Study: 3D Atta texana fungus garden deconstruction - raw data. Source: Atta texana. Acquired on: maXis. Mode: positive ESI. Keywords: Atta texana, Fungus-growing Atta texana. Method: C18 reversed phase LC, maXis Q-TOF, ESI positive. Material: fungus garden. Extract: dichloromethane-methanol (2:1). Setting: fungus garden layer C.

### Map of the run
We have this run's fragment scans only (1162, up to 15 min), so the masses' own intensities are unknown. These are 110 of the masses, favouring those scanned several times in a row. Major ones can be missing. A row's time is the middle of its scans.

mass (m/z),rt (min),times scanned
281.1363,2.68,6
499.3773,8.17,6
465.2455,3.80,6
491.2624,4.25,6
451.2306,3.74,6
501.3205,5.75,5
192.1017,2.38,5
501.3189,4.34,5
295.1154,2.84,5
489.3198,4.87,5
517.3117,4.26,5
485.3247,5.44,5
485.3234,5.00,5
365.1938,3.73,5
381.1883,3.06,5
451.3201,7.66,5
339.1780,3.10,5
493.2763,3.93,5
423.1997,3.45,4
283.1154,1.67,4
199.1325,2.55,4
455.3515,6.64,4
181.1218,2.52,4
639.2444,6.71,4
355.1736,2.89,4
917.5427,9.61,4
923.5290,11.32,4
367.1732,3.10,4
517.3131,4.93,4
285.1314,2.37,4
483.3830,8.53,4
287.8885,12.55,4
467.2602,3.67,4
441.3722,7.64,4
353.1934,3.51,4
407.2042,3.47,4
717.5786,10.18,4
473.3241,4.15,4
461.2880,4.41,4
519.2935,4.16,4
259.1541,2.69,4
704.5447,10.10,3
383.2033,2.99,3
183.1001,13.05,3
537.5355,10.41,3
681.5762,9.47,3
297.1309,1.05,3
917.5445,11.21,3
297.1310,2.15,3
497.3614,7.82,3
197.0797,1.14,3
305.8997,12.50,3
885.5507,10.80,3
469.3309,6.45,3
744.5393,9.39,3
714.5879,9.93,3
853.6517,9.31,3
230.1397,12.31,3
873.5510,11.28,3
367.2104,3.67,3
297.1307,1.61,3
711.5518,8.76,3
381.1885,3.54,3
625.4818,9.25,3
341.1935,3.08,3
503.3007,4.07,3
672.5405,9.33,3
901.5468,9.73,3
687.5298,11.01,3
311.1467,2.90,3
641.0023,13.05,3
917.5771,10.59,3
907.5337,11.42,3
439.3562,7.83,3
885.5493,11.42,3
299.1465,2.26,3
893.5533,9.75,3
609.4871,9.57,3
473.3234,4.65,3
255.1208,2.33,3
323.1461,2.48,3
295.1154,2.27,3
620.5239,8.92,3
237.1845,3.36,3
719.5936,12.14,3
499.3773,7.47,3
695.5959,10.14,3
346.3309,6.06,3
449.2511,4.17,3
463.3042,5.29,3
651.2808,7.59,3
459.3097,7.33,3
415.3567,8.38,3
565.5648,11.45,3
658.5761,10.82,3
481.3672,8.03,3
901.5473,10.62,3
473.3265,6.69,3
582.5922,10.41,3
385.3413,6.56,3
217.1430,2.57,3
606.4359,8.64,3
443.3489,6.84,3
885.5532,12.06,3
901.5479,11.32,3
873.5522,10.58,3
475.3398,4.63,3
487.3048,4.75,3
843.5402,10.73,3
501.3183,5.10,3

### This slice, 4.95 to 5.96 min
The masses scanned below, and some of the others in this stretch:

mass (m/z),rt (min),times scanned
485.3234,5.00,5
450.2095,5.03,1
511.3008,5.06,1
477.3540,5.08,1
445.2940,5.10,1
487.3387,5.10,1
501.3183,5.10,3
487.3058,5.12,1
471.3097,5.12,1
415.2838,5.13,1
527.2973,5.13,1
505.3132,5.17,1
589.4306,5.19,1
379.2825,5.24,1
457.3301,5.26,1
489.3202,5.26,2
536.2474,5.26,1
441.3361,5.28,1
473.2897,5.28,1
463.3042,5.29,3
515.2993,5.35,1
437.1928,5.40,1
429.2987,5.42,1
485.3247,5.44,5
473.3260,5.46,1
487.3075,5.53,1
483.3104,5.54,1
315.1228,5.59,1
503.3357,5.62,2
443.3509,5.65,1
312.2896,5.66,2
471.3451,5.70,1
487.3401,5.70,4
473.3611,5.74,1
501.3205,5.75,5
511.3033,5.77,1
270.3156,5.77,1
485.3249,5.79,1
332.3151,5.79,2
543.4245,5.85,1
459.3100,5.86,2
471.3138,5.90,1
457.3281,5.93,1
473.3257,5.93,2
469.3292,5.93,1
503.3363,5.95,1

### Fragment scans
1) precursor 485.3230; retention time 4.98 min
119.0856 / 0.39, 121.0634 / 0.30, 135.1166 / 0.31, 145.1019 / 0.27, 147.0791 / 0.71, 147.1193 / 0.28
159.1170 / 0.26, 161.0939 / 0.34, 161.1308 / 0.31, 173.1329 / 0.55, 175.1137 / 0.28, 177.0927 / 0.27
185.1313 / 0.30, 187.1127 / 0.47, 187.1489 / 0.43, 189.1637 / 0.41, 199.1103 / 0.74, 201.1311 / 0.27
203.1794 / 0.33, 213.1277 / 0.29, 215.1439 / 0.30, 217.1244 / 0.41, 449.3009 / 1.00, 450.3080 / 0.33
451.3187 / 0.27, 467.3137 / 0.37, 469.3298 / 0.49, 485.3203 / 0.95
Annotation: Mass differences fit H2O to 467.3137, 2 H2O to 449.3009. Low-mass fragments fit 173.1329 C13H17+, 159.1170 C12H15+, 135.1166 C10H15+, 119.0856 C9H11+.

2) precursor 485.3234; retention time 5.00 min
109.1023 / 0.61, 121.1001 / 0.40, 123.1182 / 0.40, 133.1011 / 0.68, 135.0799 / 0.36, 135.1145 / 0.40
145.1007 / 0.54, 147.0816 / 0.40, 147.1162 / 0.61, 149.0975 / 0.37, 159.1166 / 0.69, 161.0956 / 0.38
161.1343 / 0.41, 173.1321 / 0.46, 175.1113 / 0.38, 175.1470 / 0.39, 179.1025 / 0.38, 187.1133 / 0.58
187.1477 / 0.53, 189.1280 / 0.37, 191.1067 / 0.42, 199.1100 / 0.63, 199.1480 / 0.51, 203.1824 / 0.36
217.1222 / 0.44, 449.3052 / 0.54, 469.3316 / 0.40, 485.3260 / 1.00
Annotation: Composition C30H45O5+; not identified further. This scan alone may not settle the call.
Peaks:
- 135.0799: C9H11O+
- 147.1162: C11H15+
- 159.1166: C12H15+
- 161.0956: C11H13O+
- 173.1321: C13H17+
- 175.1113: C12H15O+
- 187.1477: C14H19+
- 189.1280: C13H17O+
- 191.1067: C12H15O2+
- 199.1480: C15H19+
- 217.1222: C14H17O2+
- 449.3052: C30H41O3+
- 485.3260: C30H45O5+ (precursor)

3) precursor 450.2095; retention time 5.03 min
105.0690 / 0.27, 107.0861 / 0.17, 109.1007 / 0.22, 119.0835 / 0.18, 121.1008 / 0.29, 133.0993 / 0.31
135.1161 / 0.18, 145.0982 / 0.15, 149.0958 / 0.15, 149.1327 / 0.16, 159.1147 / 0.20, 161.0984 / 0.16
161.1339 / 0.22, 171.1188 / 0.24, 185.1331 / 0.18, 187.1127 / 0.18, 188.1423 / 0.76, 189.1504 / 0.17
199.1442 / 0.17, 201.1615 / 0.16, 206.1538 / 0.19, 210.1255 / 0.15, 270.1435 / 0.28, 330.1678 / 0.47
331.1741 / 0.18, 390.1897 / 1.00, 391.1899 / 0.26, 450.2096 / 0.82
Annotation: Mass differences fit C2H4O2 to 390.1897. Low-mass fragments fit 149.1327 C11H17+, 135.1161 C10H15+, 109.1007 C8H13+, 107.0861 C8H11+, 105.0690 C8H9+. Candidate ion formulas, none certain: C21H33NNaO8+ 0.13.

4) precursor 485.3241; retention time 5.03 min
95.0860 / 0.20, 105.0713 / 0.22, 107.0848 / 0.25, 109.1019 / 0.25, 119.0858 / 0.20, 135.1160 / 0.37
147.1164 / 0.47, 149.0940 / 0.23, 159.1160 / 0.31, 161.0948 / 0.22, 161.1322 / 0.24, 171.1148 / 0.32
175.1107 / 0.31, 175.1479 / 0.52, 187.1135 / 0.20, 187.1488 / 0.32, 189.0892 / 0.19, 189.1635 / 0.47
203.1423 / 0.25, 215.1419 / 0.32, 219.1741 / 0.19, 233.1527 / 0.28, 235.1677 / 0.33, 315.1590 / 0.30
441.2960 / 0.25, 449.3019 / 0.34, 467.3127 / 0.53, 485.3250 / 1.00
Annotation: Tentative composition C30H45O5+.
Peaks:
- 95.0860: C7H11+
- 107.0848: C8H11+
- 109.1019: C8H13+
- 119.0858: C9H11+
- 135.1160: C10H15+
- 147.1164: C11H15+
- 159.1160: C12H15+
- 161.1322: C12H17+
- 175.1107: C12H15O+
- 175.1479: C13H19+
- 187.1488: C14H19+
- 189.1635: C14H21+
- 203.1423: C14H19O+
- 215.1419: C15H19O+
- 219.1741: C15H23O+
- 233.1527: C15H21O2+
- 315.1590: C19H23O4+
- 485.3250: C30H45O5+ (precursor)

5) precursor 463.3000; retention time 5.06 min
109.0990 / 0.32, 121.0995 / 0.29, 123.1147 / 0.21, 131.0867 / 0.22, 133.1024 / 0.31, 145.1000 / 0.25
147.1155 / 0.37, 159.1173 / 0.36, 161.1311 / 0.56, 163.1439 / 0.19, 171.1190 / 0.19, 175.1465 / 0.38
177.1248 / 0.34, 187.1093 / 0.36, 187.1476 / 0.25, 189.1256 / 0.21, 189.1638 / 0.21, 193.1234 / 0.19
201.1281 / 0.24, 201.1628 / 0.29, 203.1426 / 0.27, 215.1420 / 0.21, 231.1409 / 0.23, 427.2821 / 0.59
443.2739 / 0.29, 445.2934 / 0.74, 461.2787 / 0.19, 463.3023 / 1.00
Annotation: Tentative composition C25H44NaO6+. This scan alone may not settle the call.
Peaks:
- 159.1173: C12H15+
- 177.1248: C10H18NaO+
- 187.1093: C11H16NaO+
- 187.1476: C14H19+
- 189.1256: C11H18NaO+
- 189.1638: C14H21+
- 201.1281: C14H17O+
- 201.1628: C15H21+
- 203.1426: C14H19O+
- 215.1420: C15H19O+
- 445.2934: C25H42NaO5+
- 463.3023: C25H44NaO6+ (precursor)

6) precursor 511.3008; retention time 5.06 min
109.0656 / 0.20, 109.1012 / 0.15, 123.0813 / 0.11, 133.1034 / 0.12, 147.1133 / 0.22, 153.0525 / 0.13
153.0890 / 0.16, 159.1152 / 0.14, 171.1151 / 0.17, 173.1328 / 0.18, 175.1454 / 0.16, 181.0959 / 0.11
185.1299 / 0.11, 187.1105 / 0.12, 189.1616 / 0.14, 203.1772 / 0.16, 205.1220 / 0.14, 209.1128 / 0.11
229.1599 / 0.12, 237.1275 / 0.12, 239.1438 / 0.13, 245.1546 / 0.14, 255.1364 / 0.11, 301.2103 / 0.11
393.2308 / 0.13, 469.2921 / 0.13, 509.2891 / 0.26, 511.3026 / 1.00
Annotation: Tentative composition C29H44NaO6+. This ion alone may not settle the call.
Peaks:
- 109.0656: C7H9O+
- 109.1012: C8H13+
- 123.0813: C8H11O+
- 153.0525: C6H10NaO3+
- 153.0890: C7H14NaO2+
- 173.1328: C13H17+
- 205.1220: C13H17O2+
- 237.1275: C17H17O+
- 239.1438: C17H19O+
- 245.1546: C16H21O2+
- 469.2921: C27H42NaO5+
- 511.3026: C29H44NaO6+ (precursor)

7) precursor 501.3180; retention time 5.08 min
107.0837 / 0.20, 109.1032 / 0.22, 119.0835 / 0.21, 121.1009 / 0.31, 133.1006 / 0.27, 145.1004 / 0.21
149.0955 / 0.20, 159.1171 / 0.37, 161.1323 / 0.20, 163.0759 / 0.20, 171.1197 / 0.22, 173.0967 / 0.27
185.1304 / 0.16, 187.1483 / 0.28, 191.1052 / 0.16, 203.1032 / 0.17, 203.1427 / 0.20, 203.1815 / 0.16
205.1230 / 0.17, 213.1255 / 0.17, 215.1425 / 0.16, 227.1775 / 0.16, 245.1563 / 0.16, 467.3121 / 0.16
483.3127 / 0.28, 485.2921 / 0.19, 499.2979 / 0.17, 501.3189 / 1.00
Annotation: Tentative composition C30H45O6+. This scan alone may not settle the call.

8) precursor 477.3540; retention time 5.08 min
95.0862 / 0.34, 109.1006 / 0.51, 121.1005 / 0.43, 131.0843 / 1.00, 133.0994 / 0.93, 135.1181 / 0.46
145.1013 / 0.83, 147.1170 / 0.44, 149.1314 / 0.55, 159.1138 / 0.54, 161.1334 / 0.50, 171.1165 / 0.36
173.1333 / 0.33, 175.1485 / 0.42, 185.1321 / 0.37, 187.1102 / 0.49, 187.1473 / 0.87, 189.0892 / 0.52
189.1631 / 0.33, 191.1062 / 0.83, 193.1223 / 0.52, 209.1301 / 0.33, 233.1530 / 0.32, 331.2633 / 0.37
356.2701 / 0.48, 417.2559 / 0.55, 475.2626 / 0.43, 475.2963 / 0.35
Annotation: Tentative composition C29H49O5+. This scan alone may not settle the call.

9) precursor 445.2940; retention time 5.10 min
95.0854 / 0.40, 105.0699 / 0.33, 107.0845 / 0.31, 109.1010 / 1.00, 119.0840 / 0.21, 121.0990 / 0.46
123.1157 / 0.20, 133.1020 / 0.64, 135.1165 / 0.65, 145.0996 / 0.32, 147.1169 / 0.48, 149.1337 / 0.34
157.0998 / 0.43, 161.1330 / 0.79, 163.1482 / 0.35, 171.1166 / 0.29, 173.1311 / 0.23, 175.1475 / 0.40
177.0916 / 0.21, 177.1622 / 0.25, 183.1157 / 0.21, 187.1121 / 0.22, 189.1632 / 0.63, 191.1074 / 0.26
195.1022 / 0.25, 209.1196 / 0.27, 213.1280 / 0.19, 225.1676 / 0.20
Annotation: Composition C27H41O5+; not identified further. This scan alone may not settle the call.
Peaks:
- 95.0854: C7H11+
- 105.0699: C8H9+
- 107.0845: C8H11+
- 109.1010: C8H13+
- 135.1165: C10H15+
- 147.1169: C11H15+
- 161.1330: C12H17+
- 163.1482: C12H19+
- 171.1166: C13H15+
- 175.1475: C13H19+
- 177.0916: C11H13O2+
- 183.1157: C14H15+
- 187.1121: C13H15O+
- 189.1632: C14H21+
- 191.1074: C12H15O2+
- 195.1022: C11H15O3+
- 213.1280: C15H17O+

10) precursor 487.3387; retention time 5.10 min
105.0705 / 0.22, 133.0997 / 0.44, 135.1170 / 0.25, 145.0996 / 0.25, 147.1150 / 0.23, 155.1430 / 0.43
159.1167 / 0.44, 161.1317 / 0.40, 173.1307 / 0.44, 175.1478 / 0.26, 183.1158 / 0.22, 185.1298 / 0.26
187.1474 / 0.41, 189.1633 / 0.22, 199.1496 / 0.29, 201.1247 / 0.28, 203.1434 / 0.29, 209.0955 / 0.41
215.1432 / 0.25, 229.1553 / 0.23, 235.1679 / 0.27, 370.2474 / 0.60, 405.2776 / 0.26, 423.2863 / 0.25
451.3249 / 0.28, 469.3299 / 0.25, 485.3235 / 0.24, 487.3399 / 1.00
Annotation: Composition C30H47O5+; not identified further. This scan alone may not settle the call.
Peaks:
- 105.0705: C8H9+
- 135.1170: C10H15+
- 155.1430: C10H19O+
- 159.1167: C12H15+
- 161.1317: C12H17+
- 175.1478: C13H19+
- 183.1158: C14H15+
- 187.1474: C14H19+
- 189.1633: C14H21+
- 203.1434: C14H19O+
- 209.0955: C15H13O+
- 215.1432: C15H19O+
- 235.1679: C15H23O2+
- 405.2776: C28H37O2+
- 469.3299: C30H45O4+
- 487.3399: C30H47O5+ (precursor)

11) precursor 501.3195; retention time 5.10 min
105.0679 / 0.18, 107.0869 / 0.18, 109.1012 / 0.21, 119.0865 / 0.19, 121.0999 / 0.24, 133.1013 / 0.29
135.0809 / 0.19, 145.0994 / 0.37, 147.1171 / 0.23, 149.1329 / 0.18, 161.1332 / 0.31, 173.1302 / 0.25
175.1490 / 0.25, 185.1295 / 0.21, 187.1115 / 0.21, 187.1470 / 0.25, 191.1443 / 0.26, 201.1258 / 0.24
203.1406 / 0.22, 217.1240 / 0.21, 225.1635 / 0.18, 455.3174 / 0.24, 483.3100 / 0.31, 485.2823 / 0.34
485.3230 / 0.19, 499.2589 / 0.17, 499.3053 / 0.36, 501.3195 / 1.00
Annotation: Composition C30H45O6+; not identified further.

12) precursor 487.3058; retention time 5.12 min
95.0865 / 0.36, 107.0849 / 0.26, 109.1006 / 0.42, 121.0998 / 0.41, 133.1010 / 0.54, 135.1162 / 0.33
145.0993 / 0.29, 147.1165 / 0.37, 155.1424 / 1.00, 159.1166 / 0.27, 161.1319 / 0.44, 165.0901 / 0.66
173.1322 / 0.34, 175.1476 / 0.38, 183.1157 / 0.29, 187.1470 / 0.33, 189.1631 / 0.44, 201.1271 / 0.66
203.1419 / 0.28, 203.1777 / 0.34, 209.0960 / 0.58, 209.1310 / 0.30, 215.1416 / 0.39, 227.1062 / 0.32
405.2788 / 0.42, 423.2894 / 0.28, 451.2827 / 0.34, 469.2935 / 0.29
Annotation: Tentative composition C29H43O6+. This scan alone may not settle the call.
Peaks:
- 107.0849: C8H11+
- 109.1006: C8H13+
- 135.1162: C10H15+
- 147.1165: C11H15+
- 155.1424: C10H19O+
- 159.1166: C12H15+
- 161.1319: C12H17+
- 165.0901: C10H13O2+
- 173.1322: C13H17+
- 175.1476: C13H19+
- 187.1470: C14H19+
- 189.1631: C14H21+
- 201.1271: C14H17O+
- 203.1419: C14H19O+
- 209.0960: C15H13O+
- 227.1062: C15H15O2+
- 405.2788: C28H37O2+
- 423.2894: C28H39O3+
- 451.2827: C29H39O4+
- 469.2935: C29H41O5+

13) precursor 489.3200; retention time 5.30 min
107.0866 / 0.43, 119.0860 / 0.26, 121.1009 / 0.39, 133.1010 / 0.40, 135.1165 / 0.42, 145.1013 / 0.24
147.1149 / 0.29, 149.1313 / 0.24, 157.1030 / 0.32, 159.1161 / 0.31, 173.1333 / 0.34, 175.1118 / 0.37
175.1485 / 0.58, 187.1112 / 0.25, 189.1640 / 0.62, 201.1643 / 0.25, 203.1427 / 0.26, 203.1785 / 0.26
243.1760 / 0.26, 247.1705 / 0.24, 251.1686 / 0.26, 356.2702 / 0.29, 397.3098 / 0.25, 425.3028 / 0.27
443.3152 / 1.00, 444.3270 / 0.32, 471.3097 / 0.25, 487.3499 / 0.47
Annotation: Composition C29H45O6+; not identified further.
Peaks:
- 119.0860: C9H11+
- 135.1165: C10H15+
- 159.1161: C12H15+
- 173.1333: C13H17+
- 175.1118: C12H15O+
- 175.1485: C13H19+
- 187.1112: C13H15O+
- 189.1640: C14H21+
- 201.1643: C15H21+
- 203.1427: C14H19O+
- 203.1785: C15H23+
- 356.2702: C24H36O2+•
- 397.3098: C27H41O2+
- 425.3028: C28H41O3+
- 443.3152: C28H43O4+
- 471.3097: C29H43O5+

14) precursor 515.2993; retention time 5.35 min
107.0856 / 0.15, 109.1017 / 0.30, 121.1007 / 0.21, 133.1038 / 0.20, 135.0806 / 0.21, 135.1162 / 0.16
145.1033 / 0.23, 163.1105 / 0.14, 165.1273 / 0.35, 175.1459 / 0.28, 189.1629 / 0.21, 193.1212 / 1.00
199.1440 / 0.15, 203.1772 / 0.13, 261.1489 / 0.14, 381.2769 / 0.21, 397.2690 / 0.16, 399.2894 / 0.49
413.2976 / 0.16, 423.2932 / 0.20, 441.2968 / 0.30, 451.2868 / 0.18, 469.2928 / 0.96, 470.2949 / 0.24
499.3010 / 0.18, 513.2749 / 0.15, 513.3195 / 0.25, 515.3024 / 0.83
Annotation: Composition C30H43O7+; not identified further.
Peaks:
- 107.0856: C8H11+
- 109.1017: C8H13+
- 135.0806: C9H11O+
- 135.1162: C10H15+
- 165.1273: C11H17O+
- 189.1629: C14H21+
- 193.1212: C12H17O2+
- 261.1489: C16H21O3+
- 381.2769: C26H37O2+
- 399.2894: C26H39O3+
- 469.2928: C29H41O5+
- 515.3024: C30H43O7+ (precursor)

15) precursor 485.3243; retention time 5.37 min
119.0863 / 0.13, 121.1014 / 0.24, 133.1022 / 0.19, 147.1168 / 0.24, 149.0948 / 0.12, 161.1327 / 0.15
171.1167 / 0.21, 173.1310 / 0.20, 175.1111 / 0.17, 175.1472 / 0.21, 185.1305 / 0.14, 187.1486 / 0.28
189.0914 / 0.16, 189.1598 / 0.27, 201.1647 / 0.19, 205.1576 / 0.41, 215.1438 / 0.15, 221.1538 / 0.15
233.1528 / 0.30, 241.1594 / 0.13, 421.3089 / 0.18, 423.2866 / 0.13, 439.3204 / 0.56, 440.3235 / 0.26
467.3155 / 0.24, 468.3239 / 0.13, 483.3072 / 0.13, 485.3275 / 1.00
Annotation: Likely formula C30H44O5 ([M+H]+, ion C30H45O5+). Class: Prenol lipids.
Peaks:
- 119.0863: C9H11+
- 147.1168: C11H15+
- 161.1327: C12H17+
- 171.1167: C13H15+
- 175.1111: C12H15O+
- 175.1472: C13H19+
- 187.1486: C14H19+
- 189.0914: C12H13O2+
- 201.1647: C15H21+
- 205.1576: C14H21O+
- 215.1438: C15H19O+
- 221.1538: C14H21O2+
- 233.1528: C15H21O2+
- 241.1594: C17H21O+
- 421.3089: C29H41O2+
- 439.3204: C29H43O3+
- 467.3155: C30H43O4+
- 468.3239: C30H44O4+•
- 485.3275: C30H45O5+ (precursor)

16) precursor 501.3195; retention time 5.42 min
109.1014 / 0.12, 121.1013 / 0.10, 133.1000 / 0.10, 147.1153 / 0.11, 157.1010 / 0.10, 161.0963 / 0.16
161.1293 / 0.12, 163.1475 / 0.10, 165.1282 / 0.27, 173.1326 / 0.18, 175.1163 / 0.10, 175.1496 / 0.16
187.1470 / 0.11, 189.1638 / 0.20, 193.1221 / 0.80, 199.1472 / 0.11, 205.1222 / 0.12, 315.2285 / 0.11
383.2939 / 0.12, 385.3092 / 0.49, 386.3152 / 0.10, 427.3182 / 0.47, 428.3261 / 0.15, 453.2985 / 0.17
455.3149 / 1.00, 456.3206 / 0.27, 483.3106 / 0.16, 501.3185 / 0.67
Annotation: Likely formula C30H44O6 ([M+H]+, ion C30H45O6+).
Peaks:
- 109.1014: C8H13+
- 157.1010: C12H13+
- 161.0963: C11H13O+
- 163.1475: C12H19+
- 165.1282: C11H17O+
- 173.1326: C13H17+
- 187.1470: C14H19+
- 189.1638: C14H21+
- 193.1221: C12H17O2+
- 199.1472: C15H19+
- 205.1222: C13H17O2+
- 383.2939: C26H39O2+
- 385.3092: C26H41O2+
- 427.3182: C28H43O3+
- 428.3261: C28H44O3+•
- 453.2985: C29H41O4+
- 455.3149: C29H43O4+
- 483.3106: C30H43O5+
- 501.3185: C30H45O6+ (precursor)

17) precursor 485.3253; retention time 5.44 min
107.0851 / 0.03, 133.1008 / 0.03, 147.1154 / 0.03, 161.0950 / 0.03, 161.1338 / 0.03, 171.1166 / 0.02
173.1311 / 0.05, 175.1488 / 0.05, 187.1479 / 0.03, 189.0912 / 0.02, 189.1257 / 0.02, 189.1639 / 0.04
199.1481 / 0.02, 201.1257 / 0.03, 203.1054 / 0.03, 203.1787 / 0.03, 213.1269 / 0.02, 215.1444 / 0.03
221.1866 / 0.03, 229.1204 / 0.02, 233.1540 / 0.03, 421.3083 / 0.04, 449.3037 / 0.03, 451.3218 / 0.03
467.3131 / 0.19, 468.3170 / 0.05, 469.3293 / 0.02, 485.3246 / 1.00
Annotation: Likely formula C30H44O5 ([M+H]+, ion C30H45O5+).
Peaks:
- 107.0851: C8H11+
- 161.0950: C11H13O+
- 171.1166: C13H15+
- 175.1488: C13H19+
- 187.1479: C14H19+
- 189.0912: C12H13O2+
- 189.1639: C14H21+
- 199.1481: C15H19+
- 203.1054: C13H15O2+
- 203.1787: C15H23+
- 213.1269: C15H17O+
- 233.1540: C15H21O2+
- 421.3083: C29H41O2+
- 449.3037: C30H41O3+
- 467.3131: C30H43O4+
- 485.3246: C30H45O5+ (precursor)

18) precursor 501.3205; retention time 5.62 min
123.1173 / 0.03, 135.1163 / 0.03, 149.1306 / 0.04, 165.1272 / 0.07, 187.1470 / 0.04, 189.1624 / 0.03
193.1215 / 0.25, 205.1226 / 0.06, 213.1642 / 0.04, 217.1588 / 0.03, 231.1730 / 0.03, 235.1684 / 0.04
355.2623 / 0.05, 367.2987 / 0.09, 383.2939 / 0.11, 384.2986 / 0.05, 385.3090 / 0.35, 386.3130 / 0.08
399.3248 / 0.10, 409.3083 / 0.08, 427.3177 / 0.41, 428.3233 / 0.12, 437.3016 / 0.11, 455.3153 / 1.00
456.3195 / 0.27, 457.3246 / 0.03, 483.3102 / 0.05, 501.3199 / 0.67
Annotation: Likely formula C30H44O6 ([M+H]+, ion C30H45O6+).
Peaks:
- 165.1272: C11H17O+
- 193.1215: C12H17O2+
- 205.1226: C13H17O2+
- 213.1642: C16H21+
- 355.2623: C24H35O2+
- 367.2987: C26H39O+
- 383.2939: C26H39O2+
- 385.3090: C26H41O2+
- 399.3248: C27H43O2+
- 409.3083: C28H41O2+
- 455.3153: C29H43O4+
- 483.3102: C30H43O5+
- 501.3199: C30H45O6+ (precursor)

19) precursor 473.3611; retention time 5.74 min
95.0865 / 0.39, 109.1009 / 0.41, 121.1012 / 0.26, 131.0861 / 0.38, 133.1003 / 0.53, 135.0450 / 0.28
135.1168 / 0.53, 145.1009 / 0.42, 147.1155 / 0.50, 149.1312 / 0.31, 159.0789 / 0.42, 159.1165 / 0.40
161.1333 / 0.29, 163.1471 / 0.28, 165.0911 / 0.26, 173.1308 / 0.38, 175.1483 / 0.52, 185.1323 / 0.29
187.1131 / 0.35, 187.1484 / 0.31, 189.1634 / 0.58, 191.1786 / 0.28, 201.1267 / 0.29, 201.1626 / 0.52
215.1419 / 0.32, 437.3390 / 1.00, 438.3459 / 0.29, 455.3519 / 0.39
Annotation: Composition C30H49O4+; not identified further.
Peaks:
- 109.1009: C8H13+
- 131.0861: C10H11+
- 135.1168: C10H15+
- 159.1165: C12H15+
- 161.1333: C12H17+
- 163.1471: C12H19+
- 165.0911: C10H13O2+
- 175.1483: C13H19+
- 185.1323: C14H17+
- 187.1484: C14H19+
- 189.1634: C14H21+
- 191.1786: C14H23+
- 201.1267: C14H17O+
- 201.1626: C15H21+
- 215.1419: C15H19O+
- 437.3390: C30H45O2+
- 455.3519: C30H47O3+

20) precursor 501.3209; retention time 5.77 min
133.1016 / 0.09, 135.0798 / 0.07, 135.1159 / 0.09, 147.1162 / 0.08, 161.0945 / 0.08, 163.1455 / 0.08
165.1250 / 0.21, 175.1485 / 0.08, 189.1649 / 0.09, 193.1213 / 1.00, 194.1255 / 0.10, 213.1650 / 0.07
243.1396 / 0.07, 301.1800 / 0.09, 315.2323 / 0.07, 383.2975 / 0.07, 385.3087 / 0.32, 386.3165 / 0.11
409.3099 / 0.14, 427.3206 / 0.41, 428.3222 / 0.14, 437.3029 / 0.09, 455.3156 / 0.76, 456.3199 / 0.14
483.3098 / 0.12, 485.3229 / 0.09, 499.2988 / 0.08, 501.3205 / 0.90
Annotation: Likely formula C30H44O6 ([M+H]+, ion C30H45O6+).
Peaks:
- 135.0798: C9H11O+
- 135.1159: C10H15+
- 147.1162: C11H15+
- 175.1485: C13H19+
- 193.1213: C12H17O2+
- 301.1800: C19H25O3+
- 315.2323: C21H31O2+
- 385.3087: C26H41O2+
- 386.3165: C26H42O2+•
- 409.3099: C28H41O2+
- 427.3206: C28H43O3+
- 437.3029: C29H41O3+
- 455.3156: C29H43O4+
- 483.3098: C30H43O5+
- 501.3205: C30H45O6+ (precursor)

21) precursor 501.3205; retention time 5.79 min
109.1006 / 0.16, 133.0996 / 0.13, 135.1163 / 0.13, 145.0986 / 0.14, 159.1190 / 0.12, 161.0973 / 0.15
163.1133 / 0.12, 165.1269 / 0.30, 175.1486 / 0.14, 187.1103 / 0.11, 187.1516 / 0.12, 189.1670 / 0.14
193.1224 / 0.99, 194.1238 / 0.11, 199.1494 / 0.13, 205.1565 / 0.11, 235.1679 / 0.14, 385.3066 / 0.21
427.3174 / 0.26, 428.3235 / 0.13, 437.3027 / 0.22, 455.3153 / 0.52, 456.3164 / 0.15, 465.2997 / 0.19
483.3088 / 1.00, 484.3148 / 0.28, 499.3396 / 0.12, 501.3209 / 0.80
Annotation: Composition C30H45O6+; not identified further.
Peaks:
- 109.1006: C8H13+
- 135.1163: C10H15+
- 165.1269: C11H17O+
- 175.1486: C13H19+
- 193.1224: C12H17O2+
- 235.1679: C15H23O2+
- 437.3027: C29H41O3+
- 455.3153: C29H43O4+
- 465.2997: C30H41O4+
- 483.3088: C30H43O5+
- 501.3209: C30H45O6+ (precursor)

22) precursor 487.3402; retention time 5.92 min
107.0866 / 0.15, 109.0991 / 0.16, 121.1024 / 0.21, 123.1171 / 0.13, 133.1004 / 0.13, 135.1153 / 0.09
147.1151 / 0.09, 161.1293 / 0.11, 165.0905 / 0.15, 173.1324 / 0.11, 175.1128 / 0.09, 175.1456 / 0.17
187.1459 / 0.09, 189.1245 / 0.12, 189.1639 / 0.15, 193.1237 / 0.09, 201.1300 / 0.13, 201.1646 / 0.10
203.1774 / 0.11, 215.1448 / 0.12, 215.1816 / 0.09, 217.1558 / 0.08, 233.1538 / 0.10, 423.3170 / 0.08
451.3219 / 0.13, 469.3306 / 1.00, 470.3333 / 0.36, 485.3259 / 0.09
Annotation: Composition C30H47O5+; not identified further.
Peaks:
- 123.1171: C9H15+
- 165.0905: C10H13O2+
- 173.1324: C13H17+
- 189.1639: C14H21+
- 201.1646: C15H21+
- 233.1538: C15H21O2+
- 451.3219: C30H43O3+
- 469.3306: C30H45O4+

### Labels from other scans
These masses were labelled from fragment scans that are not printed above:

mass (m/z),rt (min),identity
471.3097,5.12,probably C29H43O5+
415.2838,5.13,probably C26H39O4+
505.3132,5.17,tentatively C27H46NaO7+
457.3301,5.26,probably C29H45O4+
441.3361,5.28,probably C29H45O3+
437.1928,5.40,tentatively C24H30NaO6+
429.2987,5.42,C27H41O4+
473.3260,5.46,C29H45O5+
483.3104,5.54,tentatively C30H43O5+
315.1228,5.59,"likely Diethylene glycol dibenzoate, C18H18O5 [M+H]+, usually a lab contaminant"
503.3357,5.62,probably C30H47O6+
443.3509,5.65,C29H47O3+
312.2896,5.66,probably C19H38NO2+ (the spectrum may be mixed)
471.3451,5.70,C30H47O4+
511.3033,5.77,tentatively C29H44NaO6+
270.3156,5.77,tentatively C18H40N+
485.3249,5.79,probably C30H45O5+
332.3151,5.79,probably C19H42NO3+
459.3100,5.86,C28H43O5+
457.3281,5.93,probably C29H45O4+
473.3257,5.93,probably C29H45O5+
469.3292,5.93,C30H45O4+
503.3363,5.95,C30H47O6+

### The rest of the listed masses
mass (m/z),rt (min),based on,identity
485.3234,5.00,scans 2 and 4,probably C30H45O5+
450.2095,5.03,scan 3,not assigned
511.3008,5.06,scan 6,tentatively C29H44NaO6+
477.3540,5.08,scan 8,tentatively C29H49O5+
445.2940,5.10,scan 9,probably C27H41O5+
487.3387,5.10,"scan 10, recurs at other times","probably C30H47O5+ (perhaps background, or a peak's tail)"
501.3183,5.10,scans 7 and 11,tentatively C30H45O6+
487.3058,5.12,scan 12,tentatively C29H43O6+
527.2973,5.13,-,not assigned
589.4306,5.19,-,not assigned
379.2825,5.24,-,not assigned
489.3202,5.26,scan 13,C29H45O6+
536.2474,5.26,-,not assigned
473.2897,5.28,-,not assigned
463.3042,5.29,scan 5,tentatively C25H44NaO6+
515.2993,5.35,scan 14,C30H43O7+
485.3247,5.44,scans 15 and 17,probably C30H44O5 [M+H]+
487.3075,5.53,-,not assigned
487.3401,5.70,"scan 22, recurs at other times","C30H47O5+ (perhaps background, or a peak's tail)"
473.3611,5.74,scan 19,C30H49O4+
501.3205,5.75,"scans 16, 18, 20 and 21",probably C30H44O6 [M+H]+
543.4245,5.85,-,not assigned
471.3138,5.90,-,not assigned